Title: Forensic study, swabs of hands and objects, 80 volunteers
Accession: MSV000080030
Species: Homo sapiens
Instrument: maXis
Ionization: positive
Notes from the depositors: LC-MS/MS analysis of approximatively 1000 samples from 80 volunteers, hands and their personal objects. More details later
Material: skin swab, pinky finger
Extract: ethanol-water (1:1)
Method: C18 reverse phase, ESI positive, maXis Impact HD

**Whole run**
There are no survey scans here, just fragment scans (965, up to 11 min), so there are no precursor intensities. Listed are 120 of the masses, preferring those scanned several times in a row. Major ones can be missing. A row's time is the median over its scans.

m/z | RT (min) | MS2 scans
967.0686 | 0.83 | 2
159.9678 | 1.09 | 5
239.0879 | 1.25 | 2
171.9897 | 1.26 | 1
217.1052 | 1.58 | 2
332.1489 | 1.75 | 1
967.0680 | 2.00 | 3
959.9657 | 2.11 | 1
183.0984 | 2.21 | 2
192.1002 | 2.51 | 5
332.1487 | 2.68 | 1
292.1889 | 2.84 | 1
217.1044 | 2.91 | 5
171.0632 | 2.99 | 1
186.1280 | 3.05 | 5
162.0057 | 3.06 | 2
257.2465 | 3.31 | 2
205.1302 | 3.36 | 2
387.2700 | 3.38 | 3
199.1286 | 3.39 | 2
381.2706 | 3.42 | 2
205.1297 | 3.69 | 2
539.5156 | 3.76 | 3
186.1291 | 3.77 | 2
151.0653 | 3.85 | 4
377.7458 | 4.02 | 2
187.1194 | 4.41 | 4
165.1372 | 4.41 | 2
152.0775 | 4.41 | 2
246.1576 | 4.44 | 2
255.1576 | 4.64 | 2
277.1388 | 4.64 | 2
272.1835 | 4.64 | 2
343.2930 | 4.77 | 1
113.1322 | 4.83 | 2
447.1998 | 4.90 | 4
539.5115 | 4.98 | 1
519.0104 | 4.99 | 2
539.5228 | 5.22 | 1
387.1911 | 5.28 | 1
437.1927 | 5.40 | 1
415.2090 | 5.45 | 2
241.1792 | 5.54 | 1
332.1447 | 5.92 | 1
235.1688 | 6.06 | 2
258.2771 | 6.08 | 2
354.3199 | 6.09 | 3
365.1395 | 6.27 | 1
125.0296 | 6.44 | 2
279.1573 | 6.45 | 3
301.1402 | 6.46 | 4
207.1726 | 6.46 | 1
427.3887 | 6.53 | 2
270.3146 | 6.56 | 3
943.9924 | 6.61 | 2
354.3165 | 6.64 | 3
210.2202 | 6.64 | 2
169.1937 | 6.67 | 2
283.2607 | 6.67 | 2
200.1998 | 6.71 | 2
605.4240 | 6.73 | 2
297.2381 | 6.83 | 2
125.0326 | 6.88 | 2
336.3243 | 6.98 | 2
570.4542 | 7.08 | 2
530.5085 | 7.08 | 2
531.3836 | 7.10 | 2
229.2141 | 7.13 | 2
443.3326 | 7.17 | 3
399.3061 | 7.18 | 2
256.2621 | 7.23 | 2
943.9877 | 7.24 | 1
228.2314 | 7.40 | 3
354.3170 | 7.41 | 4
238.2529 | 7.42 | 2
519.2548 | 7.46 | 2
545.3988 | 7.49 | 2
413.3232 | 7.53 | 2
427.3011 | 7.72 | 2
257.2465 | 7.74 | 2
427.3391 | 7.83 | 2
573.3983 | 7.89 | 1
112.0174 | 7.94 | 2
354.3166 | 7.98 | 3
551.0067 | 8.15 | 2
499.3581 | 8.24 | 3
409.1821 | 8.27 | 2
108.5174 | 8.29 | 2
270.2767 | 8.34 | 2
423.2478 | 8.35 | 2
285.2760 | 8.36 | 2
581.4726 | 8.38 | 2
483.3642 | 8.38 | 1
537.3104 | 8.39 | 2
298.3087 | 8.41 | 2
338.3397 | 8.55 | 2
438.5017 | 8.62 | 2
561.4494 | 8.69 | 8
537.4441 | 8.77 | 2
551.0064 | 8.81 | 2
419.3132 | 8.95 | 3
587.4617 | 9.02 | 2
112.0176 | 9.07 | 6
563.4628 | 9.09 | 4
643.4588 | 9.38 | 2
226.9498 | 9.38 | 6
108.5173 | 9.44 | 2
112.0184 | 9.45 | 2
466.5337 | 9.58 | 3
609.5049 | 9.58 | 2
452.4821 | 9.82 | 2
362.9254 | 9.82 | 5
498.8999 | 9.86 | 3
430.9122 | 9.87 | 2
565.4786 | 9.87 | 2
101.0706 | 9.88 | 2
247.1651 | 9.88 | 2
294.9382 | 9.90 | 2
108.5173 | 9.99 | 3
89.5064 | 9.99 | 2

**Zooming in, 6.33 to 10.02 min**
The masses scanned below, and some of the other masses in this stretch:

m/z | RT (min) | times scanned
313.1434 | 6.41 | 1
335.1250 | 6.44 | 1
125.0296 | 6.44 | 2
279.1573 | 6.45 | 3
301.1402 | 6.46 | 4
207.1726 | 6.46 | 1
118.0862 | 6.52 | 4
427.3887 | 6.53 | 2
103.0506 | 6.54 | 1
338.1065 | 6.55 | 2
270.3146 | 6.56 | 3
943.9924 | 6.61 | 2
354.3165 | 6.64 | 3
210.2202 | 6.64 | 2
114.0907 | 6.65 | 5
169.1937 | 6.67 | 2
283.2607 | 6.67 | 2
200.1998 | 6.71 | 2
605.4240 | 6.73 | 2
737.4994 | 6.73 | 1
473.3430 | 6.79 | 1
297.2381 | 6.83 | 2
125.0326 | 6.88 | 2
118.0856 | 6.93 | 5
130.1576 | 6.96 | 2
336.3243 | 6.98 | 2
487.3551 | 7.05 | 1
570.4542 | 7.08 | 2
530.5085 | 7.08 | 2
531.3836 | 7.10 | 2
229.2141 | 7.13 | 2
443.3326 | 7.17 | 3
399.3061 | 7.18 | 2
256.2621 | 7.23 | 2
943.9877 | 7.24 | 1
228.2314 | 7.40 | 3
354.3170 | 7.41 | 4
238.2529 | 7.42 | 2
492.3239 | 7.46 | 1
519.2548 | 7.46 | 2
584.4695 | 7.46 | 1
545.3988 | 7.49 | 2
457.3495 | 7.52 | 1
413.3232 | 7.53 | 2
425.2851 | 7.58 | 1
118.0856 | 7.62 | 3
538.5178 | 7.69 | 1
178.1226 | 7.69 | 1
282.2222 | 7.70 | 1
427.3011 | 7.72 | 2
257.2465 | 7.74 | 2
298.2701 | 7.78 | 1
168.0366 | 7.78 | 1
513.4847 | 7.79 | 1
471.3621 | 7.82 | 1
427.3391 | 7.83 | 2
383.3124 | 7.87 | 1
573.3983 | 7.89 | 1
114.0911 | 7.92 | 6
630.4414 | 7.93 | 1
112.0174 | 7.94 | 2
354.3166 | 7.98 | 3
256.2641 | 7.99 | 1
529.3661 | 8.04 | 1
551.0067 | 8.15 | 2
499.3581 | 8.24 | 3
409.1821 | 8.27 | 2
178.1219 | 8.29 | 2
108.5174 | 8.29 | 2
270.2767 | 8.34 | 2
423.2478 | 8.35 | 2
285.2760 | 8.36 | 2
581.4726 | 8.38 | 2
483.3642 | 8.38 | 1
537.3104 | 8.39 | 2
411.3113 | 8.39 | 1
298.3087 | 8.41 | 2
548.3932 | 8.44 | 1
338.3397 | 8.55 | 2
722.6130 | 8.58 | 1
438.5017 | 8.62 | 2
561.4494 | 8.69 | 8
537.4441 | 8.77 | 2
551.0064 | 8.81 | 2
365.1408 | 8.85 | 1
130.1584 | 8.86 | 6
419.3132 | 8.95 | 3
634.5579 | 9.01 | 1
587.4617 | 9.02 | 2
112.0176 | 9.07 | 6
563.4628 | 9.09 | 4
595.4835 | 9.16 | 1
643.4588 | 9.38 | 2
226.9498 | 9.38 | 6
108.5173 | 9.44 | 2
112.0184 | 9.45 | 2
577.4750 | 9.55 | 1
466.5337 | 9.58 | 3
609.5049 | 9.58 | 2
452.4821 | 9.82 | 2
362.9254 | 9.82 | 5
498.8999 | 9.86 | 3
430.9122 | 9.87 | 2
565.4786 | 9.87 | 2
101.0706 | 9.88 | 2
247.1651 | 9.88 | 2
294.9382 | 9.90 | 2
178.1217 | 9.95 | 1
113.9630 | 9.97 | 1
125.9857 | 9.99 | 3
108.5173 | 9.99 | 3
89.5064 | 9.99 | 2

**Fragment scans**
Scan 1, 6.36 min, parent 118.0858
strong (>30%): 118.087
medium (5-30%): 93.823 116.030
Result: Best ion formula, uncertain: C5H12NO2+. This scan alone may not settle the call.

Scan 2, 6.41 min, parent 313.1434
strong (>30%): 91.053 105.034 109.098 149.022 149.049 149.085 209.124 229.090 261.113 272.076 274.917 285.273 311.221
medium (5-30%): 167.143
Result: Best ion formula, uncertain: C19H21O4+. Much of the strong signal is not assigned to this ion.

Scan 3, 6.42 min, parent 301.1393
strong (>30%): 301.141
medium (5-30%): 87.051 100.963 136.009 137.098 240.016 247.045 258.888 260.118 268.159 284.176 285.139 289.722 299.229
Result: The ion is C16H22NaO4+. Another ion of the same compound would help confirm this.

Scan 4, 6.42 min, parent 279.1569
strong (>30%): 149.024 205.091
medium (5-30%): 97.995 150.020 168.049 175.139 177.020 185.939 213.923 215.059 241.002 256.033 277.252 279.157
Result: The ion is C16H23O4+. This scan alone may not settle the call. Much of the strong signal is not assigned to this ion.

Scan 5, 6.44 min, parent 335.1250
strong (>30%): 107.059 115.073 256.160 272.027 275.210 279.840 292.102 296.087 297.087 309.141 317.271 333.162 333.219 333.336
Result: The ion is C19H20NaO4+. Another ion of the same compound would help confirm this. Much of the strong signal is not assigned to this ion.

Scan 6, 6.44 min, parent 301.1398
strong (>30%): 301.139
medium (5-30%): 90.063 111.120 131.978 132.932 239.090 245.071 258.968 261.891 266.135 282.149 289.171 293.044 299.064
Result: The ion is C16H22NaO4+. Another ion of the same compound would help confirm this.

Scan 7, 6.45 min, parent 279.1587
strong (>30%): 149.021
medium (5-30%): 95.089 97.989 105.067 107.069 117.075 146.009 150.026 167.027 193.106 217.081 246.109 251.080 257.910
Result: C16H23O4+; most likely C16H22O4 as [M+H]+. No structure assigned. Much of the strong signal is not assigned to this ion.

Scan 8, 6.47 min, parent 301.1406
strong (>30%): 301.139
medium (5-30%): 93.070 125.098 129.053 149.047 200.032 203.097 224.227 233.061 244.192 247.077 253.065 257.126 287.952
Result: Appears at about the same time as scan 7, and together they fit one molecule, C16H22O4, as [M+H]+ there and [M+Na]+ here. The ion is then C16H22NaO4+.

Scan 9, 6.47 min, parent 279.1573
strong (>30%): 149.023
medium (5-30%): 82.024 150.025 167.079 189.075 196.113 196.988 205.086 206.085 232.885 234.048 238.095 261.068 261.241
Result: [M+H]+ of C16H22O4; a weak lead is Dibutyl phthalate, CCCCOC(=O)c1ccccc1C(=O)OCCCC or something close to it. Estimated probability 0.65. Class: Benzene and substituted derivatives.
Peak assignments: 149.023 = C8H5O3+ | 205.086 = C12H13O3+ (loss of C4H10O)
Candidates for C16H22O4 [M+H]+, with the chance of each: Dibutyl phthalate, CCCCOC(=O)c1ccccc1C(=O)OCCCC 0.29 | Butyl isobutyl phthalate, CCCCOC(=O)c1ccccc1C(=O)OCC(C)C 0.10 | something else 0.61

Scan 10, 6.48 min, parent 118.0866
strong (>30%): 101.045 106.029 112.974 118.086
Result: Best ion formula, uncertain: C5H12NO2+. This scan alone may not settle the call. Much of the strong signal is not assigned to this ion.

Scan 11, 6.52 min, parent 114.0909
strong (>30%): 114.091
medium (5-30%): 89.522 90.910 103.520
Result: Best ion formula, uncertain: C6H12NO+. This scan alone may not settle the call.

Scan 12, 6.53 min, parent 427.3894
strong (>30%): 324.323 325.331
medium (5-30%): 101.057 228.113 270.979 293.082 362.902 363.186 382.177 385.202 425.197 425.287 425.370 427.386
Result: Best ion formula, uncertain: C25H51N2O3+. Estimated probability 0.57.
Peak assignments: 324.323 = C21H42NO+ | 427.386 = C25H51N2O3+ precursor
Candidates for C25H50N2O3 [M+H]+, with the chance of each: carboxymethyl-dimethyl-[3-(octadecanoylamino)propyl]azanium, CCCCCCCCCCCCCCCCCC(=O)NCCC[N+](C)(C)CC(=O)[O-] 0.38 | CC(C)CCCCCCCCCCCCCCC(=O)NCCC[N+](C)(C)CC(=O)[O-] 0.06 | something else 0.56

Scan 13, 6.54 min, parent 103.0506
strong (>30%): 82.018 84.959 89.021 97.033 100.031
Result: Best ion formula, uncertain: C3H7N2O2+. This scan alone may not settle the call. Much of the strong signal is not assigned to this ion.

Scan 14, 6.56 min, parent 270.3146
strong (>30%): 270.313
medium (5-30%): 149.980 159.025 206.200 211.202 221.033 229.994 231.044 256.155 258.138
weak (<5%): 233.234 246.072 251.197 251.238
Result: Best ion formula, uncertain: C18H40N+.

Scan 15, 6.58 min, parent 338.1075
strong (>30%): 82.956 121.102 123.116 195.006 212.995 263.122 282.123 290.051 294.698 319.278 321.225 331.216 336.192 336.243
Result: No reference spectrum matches. Formula: undetermined. Fragments with one fitting formula: 123.116 C9H15+, 121.102 C9H13+.

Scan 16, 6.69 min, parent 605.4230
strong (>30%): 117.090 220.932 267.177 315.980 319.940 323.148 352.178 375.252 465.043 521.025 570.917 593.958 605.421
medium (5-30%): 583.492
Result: Best ion formula, uncertain: C30H62NaO10+. Another ion of the same compound would help confirm this. Much of the strong signal is not assigned to this ion.

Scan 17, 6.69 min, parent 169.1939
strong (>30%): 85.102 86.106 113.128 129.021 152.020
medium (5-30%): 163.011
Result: Best ion formula, uncertain: C12H25+. This scan alone may not settle the call. Much of the strong signal is not assigned to this ion.

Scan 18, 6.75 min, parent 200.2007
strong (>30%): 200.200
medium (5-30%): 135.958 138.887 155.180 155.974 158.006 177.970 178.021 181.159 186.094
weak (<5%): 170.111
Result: Best ion formula, uncertain: C12H26NO+.

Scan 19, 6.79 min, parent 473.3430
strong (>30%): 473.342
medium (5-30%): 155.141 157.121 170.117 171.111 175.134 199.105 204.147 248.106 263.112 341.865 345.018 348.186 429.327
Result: The ion is C24H50NaO7+. Another ion of the same compound would help confirm this.

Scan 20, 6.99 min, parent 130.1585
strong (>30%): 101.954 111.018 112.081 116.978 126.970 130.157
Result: Best ion formula, uncertain: C8H20N+. Much of the strong signal is not assigned to this ion.

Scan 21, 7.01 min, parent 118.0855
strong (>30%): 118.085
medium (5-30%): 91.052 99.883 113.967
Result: Best ion formula, uncertain: C5H12NO2+.

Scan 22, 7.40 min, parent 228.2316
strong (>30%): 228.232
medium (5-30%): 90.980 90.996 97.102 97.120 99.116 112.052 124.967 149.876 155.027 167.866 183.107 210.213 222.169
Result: Best ion formula, uncertain: C14H30NO+.

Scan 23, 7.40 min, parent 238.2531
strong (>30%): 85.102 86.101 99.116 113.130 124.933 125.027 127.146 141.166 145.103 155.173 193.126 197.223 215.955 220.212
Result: Best ion formula, uncertain: C16H32N+. This scan alone may not settle the call. Much of the strong signal is not assigned to this ion.

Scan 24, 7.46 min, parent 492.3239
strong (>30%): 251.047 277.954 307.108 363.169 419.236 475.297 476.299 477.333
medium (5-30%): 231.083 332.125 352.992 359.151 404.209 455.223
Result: Best ion formula, uncertain: C28H47NO4P+. Another ion of the same compound would help confirm this.

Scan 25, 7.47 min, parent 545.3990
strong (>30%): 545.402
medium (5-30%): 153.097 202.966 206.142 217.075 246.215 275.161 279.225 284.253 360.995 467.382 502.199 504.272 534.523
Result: Best ion formula, uncertain: C28H58NaO8+. Another ion of the same compound would help confirm this.

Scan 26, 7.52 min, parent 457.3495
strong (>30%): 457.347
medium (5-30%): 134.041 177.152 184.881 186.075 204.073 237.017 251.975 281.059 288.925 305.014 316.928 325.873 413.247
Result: Best ion formula, uncertain: C24H50NaO6+. Another ion of the same compound would help confirm this. Much of the strong signal is not assigned to this ion.

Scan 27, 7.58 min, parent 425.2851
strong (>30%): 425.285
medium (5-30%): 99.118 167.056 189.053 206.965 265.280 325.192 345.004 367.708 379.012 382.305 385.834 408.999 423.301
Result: Best ion formula, uncertain: C22H42NaO6+. Another ion of the same compound would help confirm this.

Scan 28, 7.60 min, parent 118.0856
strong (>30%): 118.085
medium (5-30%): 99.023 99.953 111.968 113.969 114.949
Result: Best ion formula, uncertain: C5H12NO2+.

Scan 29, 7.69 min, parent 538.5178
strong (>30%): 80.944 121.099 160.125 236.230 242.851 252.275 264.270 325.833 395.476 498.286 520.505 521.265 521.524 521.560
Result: A weak lead: Cer 34:1;O2, C34H67NO3, [M+H]+. Much of the strong signal is not assigned to this ion.

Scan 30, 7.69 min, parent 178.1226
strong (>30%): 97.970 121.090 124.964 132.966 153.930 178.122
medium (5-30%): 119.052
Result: Best ion formula, uncertain: C11H16NO+. This scan alone may not settle the call. Much of the strong signal is not assigned to this ion.

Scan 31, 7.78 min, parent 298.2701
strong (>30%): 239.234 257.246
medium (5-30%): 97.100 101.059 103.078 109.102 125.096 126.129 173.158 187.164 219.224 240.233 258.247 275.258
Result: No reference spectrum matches. Formula: undetermined. Fragments with one fitting formula: 97.100 C7H13+.

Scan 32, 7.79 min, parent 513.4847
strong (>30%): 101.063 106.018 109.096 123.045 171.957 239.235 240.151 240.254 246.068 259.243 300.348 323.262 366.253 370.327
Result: Best ion formula, uncertain: C32H65O4+. This scan alone may not settle the call. Much of the strong signal is not assigned to this ion.

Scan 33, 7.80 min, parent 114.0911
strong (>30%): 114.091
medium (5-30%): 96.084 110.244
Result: The ion is C6H12NO+. This scan alone may not settle the call.

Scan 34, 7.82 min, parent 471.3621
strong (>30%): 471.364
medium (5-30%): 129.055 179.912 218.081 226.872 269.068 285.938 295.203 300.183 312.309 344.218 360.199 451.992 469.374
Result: Best ion formula, uncertain: C25H52NaO6+. Another ion of the same compound would help confirm this.

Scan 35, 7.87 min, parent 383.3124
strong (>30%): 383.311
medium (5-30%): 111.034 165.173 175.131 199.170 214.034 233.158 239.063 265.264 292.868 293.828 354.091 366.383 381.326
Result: Best ion formula, uncertain: C21H44NaO4+. Another ion of the same compound would help confirm this.

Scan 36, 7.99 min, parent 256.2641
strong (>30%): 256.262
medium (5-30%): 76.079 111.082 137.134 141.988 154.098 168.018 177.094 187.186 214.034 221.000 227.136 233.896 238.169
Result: Best ion formula, uncertain: C16H34NO+. This scan alone may not settle the call. Much of the strong signal is not assigned to this ion.

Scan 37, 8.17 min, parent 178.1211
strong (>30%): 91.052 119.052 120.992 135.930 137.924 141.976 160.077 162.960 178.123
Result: Best ion formula, uncertain: C11H16NO+. This spectrum alone may not be enough to confirm it. Much of the strong signal is not assigned to this ion.

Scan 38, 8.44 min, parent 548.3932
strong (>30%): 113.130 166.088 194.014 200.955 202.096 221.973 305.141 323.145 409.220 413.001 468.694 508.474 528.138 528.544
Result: Best ion formula, uncertain: C32H54NO6+. Much of the strong signal is not assigned to this ion.

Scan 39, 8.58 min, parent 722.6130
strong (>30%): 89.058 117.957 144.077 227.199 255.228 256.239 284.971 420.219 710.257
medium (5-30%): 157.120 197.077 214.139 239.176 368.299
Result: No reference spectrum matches. Formula: undetermined. Fragments with one fitting formula: 89.058 C4H9O2+.

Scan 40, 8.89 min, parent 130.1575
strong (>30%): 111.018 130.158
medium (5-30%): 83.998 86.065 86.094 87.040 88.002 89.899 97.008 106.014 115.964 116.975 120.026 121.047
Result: Best ion formula, uncertain: C8H20N+. This scan alone may not settle the call.

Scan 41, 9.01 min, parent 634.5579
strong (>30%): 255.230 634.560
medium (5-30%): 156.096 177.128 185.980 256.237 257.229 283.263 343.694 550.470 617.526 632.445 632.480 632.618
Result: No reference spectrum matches. Formula candidates: C36H76NO7+ 0.16.

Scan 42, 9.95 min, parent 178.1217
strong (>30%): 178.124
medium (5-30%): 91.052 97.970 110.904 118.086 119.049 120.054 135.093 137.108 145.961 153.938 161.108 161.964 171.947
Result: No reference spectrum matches. Formula: undetermined. Precursor loses C3H9N to 119.049. Fragments with one fitting formula: 137.108 C8H13N2+.

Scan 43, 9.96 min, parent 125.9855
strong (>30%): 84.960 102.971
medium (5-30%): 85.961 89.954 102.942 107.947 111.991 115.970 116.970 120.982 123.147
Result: Likely inorganic or metal-containing ion. Estimated probability 0.80.

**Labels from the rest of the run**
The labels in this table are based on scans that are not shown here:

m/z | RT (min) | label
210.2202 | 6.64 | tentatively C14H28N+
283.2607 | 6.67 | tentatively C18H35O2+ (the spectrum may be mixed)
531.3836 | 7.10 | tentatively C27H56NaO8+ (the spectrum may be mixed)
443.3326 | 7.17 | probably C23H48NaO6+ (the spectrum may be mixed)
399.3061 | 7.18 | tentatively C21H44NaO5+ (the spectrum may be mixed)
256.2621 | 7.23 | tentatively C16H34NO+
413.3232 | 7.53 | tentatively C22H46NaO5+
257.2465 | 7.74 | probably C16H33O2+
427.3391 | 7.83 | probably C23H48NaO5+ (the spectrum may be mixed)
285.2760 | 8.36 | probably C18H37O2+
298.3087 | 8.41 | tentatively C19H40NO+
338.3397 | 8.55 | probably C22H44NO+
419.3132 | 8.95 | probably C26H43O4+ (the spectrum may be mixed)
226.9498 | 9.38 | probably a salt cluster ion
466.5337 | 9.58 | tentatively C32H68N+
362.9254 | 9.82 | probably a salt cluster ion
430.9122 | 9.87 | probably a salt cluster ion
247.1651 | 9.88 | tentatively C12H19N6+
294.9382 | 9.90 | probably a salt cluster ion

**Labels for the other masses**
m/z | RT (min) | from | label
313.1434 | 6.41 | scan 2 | tentatively C19H21O4+ (the spectrum may be mixed)
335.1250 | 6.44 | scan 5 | probably C19H20NaO4+ (the spectrum may be mixed)
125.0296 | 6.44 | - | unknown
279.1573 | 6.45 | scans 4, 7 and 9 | tentatively Dibutyl phthalate or an isomer, C16H22O4 [M+H]+, usually a lab contaminant
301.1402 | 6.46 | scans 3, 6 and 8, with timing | probably [M+Na]+ of the molecule that gives 279.1573 (tentatively Dibutyl phthalate or an isomer), usually a lab contaminant
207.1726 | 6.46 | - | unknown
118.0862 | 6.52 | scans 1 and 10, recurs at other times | tentatively C5H12NO2+ (perhaps background, or a peak's tail)
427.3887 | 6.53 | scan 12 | tentatively C25H51N2O3+
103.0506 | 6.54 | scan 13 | tentatively C3H7N2O2+ (the spectrum may be mixed)
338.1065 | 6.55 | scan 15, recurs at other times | unknown (perhaps background, or a peak's tail)
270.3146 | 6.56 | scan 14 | tentatively C18H40N+
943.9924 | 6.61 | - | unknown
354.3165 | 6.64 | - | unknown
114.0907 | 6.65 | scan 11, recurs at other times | tentatively C6H12NO+ (perhaps background, or a peak's tail)
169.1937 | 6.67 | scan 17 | tentatively C12H25+ (the spectrum may be mixed)
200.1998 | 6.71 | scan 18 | tentatively C12H26NO+
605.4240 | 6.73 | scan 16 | tentatively C30H62NaO10+ (the spectrum may be mixed)
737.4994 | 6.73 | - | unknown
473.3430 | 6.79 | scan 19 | probably C24H50NaO7+
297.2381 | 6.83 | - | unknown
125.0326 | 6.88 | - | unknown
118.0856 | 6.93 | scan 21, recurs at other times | tentatively C5H12NO2+ (perhaps background, or a peak's tail)
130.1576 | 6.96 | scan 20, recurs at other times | tentatively C8H20N+ (the spectrum may be mixed) (perhaps background, or a peak's tail)
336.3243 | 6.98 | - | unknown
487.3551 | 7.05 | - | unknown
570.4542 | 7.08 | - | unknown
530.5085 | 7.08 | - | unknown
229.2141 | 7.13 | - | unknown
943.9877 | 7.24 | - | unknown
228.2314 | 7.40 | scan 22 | tentatively C14H30NO+
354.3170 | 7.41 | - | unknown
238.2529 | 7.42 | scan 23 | tentatively C16H32N+ (the spectrum may be mixed)
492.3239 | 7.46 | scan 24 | tentatively C28H47NO4P+
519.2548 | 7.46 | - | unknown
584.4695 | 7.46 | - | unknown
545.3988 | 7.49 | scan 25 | tentatively C28H58NaO8+
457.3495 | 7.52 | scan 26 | tentatively C24H50NaO6+ (the spectrum may be mixed)
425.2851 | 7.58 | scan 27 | tentatively C22H42NaO6+
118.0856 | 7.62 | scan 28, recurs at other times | tentatively C5H12NO2+ (perhaps background, or a peak's tail)
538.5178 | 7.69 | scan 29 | tentatively Cer 34:1;O2, C34H67NO3 [M+H]+ (the spectrum may be mixed)
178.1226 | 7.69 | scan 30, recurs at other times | tentatively C11H16NO+ (the spectrum may be mixed) (perhaps background, or a peak's tail)
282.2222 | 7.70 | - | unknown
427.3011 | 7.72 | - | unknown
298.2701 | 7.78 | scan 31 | unknown
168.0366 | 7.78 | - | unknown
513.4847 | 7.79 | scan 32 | tentatively C32H65O4+ (the spectrum may be mixed)
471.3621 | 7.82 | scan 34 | tentatively C25H52NaO6+
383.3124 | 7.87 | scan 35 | tentatively C21H44NaO4+
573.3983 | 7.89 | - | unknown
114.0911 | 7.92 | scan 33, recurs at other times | probably C6H12NO+ (perhaps background, or a peak's tail)
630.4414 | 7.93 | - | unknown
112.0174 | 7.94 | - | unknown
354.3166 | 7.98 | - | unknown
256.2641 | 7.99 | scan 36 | tentatively C16H34NO+ (the spectrum may be mixed)
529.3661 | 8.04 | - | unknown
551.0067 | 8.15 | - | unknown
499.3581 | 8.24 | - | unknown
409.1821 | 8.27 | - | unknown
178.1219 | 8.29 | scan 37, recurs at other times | tentatively C11H16NO+ (the spectrum may be mixed) (perhaps background, or a peak's tail)
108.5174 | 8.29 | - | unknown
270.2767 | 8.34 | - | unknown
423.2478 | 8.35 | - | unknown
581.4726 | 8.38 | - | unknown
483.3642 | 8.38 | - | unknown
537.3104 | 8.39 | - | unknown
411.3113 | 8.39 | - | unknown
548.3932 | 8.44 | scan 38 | tentatively C32H54NO6+ (the spectrum may be mixed)
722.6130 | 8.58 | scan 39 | unknown
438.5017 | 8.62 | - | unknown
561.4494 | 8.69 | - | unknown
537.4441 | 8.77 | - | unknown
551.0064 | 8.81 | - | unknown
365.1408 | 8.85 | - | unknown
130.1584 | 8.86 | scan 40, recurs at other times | tentatively C8H20N+ (perhaps background, or a peak's tail)
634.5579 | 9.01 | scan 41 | unknown
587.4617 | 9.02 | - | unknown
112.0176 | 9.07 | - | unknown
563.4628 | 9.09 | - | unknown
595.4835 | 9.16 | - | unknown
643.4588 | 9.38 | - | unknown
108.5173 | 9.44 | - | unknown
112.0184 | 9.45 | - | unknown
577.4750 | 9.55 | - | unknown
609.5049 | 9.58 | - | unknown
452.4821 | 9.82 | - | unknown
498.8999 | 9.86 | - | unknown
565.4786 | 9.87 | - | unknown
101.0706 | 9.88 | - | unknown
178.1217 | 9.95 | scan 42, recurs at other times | unknown (perhaps background, or a peak's tail)
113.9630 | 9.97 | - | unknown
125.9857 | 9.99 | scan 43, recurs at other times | probably an inorganic or metal-containing ion (perhaps background, or a peak's tail)
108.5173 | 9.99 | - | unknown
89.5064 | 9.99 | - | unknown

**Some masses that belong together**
- At 6.45 min, 2 masses probably come from one molecule, tentatively Dibutyl phthalate or an isomer (C16H22O4), usually a lab contaminant: 279.1573 [M+H]+ and 301.1402 [M+Na]+.